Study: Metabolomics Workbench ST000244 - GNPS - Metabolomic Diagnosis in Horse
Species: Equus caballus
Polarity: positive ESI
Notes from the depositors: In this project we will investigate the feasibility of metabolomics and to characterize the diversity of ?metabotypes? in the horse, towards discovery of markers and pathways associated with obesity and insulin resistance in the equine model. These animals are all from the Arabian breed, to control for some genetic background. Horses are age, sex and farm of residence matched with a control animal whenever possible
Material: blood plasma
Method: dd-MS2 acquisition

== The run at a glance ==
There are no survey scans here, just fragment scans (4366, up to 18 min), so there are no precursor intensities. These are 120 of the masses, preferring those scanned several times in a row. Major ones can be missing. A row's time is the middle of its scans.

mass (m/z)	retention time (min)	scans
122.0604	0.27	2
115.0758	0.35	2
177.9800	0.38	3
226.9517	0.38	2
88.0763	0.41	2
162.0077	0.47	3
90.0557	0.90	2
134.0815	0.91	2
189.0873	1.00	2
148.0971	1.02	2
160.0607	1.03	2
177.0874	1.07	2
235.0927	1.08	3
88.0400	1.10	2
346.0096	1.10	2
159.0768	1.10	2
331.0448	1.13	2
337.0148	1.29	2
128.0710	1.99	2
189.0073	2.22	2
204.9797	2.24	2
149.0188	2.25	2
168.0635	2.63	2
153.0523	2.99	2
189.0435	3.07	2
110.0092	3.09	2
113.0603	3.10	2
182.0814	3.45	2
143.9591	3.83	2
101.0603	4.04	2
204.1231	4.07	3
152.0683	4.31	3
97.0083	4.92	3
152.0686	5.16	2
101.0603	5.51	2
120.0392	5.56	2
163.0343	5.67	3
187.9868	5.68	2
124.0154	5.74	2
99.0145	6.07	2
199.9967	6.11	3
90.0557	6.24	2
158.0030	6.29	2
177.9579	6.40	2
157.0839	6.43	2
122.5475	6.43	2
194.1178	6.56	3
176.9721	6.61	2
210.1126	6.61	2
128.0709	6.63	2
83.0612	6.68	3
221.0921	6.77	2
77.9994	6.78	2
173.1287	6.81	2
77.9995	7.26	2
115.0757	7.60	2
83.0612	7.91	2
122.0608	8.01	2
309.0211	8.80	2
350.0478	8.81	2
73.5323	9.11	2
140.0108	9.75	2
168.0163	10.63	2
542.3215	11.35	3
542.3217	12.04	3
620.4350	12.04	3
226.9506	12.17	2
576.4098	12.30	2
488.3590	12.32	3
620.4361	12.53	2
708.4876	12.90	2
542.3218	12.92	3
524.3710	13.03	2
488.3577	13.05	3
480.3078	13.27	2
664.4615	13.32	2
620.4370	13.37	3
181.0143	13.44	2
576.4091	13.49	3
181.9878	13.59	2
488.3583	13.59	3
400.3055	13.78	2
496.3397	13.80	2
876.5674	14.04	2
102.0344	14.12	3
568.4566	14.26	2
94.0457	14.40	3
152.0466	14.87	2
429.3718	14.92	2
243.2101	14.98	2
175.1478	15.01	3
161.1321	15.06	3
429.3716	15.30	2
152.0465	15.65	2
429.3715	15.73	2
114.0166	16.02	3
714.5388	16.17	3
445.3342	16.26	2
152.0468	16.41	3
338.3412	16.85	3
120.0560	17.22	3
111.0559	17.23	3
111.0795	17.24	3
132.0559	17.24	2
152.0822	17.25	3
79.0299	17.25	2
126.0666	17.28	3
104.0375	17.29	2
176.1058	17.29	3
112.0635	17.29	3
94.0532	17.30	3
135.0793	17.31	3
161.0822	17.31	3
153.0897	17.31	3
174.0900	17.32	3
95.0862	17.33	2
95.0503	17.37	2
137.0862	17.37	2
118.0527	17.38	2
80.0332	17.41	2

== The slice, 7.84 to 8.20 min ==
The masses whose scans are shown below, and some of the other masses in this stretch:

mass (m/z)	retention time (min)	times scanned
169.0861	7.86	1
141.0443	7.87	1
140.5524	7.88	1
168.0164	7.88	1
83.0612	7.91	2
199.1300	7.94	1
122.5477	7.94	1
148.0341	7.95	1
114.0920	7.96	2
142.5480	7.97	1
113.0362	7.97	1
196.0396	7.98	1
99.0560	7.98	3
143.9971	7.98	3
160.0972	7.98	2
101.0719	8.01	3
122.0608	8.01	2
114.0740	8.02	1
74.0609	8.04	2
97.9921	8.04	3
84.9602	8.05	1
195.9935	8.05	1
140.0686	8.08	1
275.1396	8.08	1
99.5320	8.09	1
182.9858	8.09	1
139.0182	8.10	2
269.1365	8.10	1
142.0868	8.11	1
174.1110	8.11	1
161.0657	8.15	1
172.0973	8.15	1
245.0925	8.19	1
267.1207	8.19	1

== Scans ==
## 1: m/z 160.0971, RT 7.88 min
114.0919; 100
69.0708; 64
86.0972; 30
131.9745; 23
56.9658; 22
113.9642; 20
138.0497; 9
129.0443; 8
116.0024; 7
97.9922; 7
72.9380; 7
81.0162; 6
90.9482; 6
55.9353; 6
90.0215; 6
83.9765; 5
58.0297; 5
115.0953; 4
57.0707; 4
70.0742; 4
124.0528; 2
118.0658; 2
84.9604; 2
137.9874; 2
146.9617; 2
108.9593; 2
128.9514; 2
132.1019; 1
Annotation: Ion C7H14NO3+, likely [M+H]+ of C7H13NO3; structure open. Class: Carboxylic acids and derivatives.
Assigned peaks: 114.0919: C6H12NO+ (CH2O2 lost); 86.0972: C5H12N+ (C2H2O3 lost); 69.0708: C5H9+ (C2H5NO3 lost); 58.0297: C2H4NO+
Structure candidates for C7H13NO3 [M+H]+, most likely first: 2-formamido-3-methylpentanoic acid, CCC(C)C(NC=O)C(=O)O (0.32); 2-formamido-4-methylpentanoic acid, CC(C)CC(NC=O)C(=O)O (0.12); other (0.56)

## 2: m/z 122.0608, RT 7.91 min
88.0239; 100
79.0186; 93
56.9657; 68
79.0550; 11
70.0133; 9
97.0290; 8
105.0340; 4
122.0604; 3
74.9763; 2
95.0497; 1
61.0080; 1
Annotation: Neutral losses: HNCO to 79.0550. Fragments with one fitting formula: 79.0550 C6H7+, 79.0186 C5H3O+.

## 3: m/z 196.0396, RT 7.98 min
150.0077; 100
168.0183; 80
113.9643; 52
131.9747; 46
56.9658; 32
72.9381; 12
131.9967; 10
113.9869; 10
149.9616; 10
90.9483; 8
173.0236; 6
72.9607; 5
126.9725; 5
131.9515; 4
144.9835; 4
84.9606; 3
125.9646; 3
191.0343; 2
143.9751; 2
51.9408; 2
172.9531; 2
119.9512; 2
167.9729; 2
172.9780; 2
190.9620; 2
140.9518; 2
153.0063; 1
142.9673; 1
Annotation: Likely calcium adduct ion: CaC6H10N3O2+.

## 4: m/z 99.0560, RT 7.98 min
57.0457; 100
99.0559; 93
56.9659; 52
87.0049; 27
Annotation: Ion C4H7N2O+, likely [M+H]+ of C4H6N2O; structure open.
Assigned peaks: 99.0559: precursor; 57.0457: C2H5N2+ (C2H2O lost)
Structure candidates for C4H6N2O [M+H]+, most likely first: 3,5-dimethyl-1,2,4-oxadiazole, Cc1noc(C)n1 (0.12); other (0.88)

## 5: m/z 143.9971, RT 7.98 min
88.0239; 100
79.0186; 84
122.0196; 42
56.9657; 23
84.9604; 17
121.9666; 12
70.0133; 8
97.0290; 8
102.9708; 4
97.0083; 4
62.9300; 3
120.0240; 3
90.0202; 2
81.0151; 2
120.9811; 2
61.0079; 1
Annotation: Fragments with one fitting formula: 97.0290 C5H5O2+, 79.0186 C5H3O+.

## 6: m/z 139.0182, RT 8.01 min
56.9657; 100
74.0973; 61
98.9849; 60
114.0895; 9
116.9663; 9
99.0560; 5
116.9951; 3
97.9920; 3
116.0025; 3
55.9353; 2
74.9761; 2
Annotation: Likely inorganic or metal-containing ion.

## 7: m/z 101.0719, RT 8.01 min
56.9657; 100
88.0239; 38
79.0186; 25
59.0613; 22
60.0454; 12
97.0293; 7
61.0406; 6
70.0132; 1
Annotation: Neutral losses: C2H2O to 59.0613. Fragments with one fitting formula: 60.0454 C2H6NO+, 59.0613 C2H7N2+.

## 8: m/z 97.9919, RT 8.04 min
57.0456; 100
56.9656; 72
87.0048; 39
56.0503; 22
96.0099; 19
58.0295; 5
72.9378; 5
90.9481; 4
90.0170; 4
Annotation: Unassigned.

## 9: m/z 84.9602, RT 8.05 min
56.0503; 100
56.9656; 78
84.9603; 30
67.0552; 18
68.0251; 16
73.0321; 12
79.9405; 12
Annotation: Neutral losses: CO to 56.9656.

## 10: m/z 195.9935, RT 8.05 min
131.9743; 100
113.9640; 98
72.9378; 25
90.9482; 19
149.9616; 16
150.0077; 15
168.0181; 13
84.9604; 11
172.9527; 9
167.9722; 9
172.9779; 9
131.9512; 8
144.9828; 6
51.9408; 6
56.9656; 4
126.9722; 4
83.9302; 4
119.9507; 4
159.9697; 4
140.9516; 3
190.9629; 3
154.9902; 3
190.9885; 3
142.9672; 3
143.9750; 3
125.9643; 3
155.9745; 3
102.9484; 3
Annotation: Likely inorganic or metal-containing ion.

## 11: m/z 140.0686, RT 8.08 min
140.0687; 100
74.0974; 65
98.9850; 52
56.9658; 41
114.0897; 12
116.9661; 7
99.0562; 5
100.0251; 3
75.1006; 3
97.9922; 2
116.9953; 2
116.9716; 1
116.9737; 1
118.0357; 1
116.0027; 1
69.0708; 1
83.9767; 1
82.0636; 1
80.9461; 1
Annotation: Best ion formula, uncertain: C5H11NNaO2+. This spectrum alone may not be enough to confirm it. Some main peaks are unassigned, so the spectrum may be mixed.

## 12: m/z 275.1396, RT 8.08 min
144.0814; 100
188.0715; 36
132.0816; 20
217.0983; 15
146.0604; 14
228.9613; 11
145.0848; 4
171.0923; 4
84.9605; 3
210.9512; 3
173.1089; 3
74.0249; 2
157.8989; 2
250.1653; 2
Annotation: Ion C15H19N2O3+, likely [M+H]+ of C15H18N2O3; structure open. Class: Carboxylic acids and derivatives.
Assigned peaks: 217.0983: C12H13N2O2+ (C3H6O lost); 188.0715: C11H10NO2+ (C4H9NO lost); 146.0604: C9H8NO+; 144.0814: C10H10N+; 132.0816: C9H10N+
Structure candidates for C15H18N2O3 [M+H]+, most likely first: CC(=O)CCNC(Cc1c[nH]c2ccccc12)C(=O)O (in silico) (0.21); other (0.79)

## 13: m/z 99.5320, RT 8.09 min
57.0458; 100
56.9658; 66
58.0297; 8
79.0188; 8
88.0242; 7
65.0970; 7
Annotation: No annotation.

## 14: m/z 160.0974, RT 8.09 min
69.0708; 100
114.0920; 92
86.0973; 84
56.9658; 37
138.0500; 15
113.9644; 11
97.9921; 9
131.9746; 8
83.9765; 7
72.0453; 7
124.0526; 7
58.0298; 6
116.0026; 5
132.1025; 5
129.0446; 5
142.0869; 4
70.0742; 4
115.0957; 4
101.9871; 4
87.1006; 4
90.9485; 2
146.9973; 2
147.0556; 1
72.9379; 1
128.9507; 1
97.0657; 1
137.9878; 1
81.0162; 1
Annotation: Ion C7H14NO3+, likely [M+H]+ of C7H13NO3; structure open.
Assigned peaks: 142.0869: C7H12NO2+ (H2O lost); 132.1025: C6H14NO2+ (CO lost); 114.0920: C6H12NO+ (CH2O2 lost); 86.0973: C5H12N+ (C2H2O3 lost); 72.0453: C3H6NO+ (C4H8O2 lost); 69.0708: C5H9+ (C2H5NO3 lost); 58.0298: C2H4NO+
Structure candidates for C7H13NO3 [M+H]+, most likely first: 2-formamido-3-methylpentanoic acid, CCC(C)C(NC=O)C(=O)O (0.32); 2-formamido-4-methylpentanoic acid, CC(C)CC(NC=O)C(=O)O (0.12); other (0.56)

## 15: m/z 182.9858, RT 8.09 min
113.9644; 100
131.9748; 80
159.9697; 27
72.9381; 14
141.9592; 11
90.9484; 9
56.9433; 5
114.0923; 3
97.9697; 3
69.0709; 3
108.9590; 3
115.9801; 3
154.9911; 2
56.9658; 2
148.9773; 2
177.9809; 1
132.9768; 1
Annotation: Likely inorganic or metal-containing ion.

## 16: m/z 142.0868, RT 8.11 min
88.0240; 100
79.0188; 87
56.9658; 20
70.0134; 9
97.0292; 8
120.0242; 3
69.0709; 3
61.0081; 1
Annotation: Best ion formula, uncertain: C7H12NO2+. This ion alone may not settle the call. Some main peaks are unassigned, so the spectrum may be mixed.

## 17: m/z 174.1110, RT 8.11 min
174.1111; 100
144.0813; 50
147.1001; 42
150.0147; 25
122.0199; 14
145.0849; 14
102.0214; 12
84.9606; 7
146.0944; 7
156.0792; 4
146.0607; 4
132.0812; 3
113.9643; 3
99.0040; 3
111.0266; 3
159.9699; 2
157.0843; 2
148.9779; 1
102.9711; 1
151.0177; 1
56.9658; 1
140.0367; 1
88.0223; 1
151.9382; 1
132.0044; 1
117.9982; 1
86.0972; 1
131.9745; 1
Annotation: Neutral losses: HCN to 147.1001.

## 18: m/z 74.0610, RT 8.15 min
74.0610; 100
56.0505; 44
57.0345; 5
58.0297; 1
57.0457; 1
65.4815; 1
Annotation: Best ion formula, uncertain: C3H8NO+.
Assigned peaks: 74.0610: precursor; 57.0345: C3H5O+ (NH3 lost); 56.0505: C3H6N+ (H2O lost)
Structure candidates for C3H7NO [M+H]+, most likely first: 2-aminoprop-2-en-1-ol, C=C(N)CO (0.15); N-Methylacetamide, CNC(C)=O (0.11); Propanamide, CCC(N)=O (0.09); 3-aminoprop-2-en-1-ol, NC=CCO (0.08); Aminoacetone, CC(=O)CN (0.07); other (0.50)

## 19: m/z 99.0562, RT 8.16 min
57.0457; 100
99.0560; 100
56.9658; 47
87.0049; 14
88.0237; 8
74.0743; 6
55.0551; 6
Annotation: Ion C4H7N2O+, likely [M+H]+ of C4H6N2O; structure open.
Assigned peaks: 99.0560: precursor; 57.0457: C2H5N2+ (C2H2O lost)
Structure candidates for C4H6N2O [M+H]+, most likely first: 3,5-dimethyl-1,2,4-oxadiazole, Cc1noc(C)n1 (0.12); other (0.88)

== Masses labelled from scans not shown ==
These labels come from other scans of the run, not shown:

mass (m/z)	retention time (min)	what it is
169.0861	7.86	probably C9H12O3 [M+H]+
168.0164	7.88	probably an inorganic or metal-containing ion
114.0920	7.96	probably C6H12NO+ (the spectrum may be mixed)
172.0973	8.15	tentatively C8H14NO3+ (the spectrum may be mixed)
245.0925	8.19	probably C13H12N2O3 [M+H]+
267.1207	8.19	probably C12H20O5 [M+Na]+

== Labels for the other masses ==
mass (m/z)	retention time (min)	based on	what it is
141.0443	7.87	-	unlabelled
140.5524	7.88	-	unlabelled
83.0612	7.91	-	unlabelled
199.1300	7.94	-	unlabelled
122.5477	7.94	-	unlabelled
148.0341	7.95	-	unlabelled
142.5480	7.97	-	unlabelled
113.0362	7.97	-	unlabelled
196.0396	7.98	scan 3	probably a calcium adduct ion
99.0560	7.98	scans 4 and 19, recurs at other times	probably C4H6N2O [M+H]+ (perhaps background, or a peak's tail)
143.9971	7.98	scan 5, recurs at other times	unlabelled (perhaps background, or a peak's tail)
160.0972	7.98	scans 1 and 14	probably C7H13NO3 [M+H]+
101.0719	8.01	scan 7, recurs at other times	unlabelled (perhaps background, or a peak's tail)
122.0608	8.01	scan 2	unlabelled
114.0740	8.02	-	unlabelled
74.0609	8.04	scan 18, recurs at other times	tentatively C3H8NO+ (perhaps background, or a peak's tail)
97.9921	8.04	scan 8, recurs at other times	unlabelled (perhaps background, or a peak's tail)
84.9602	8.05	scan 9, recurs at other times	unlabelled (perhaps background, or a peak's tail)
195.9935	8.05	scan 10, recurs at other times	probably an inorganic or metal-containing ion (perhaps background, or a peak's tail)
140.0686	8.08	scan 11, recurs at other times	tentatively C5H11NNaO2+ (the spectrum may be mixed) (perhaps background, or a peak's tail)
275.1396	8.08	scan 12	probably C15H18N2O3 [M+H]+
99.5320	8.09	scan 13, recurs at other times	unlabelled (perhaps background, or a peak's tail)
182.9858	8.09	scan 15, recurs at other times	probably an inorganic or metal-containing ion (perhaps background, or a peak's tail)
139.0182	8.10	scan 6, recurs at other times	probably an inorganic or metal-containing ion (perhaps background, or a peak's tail)
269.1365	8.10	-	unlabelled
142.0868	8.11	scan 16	tentatively C7H12NO2+ (the spectrum may be mixed)
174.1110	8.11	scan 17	unlabelled
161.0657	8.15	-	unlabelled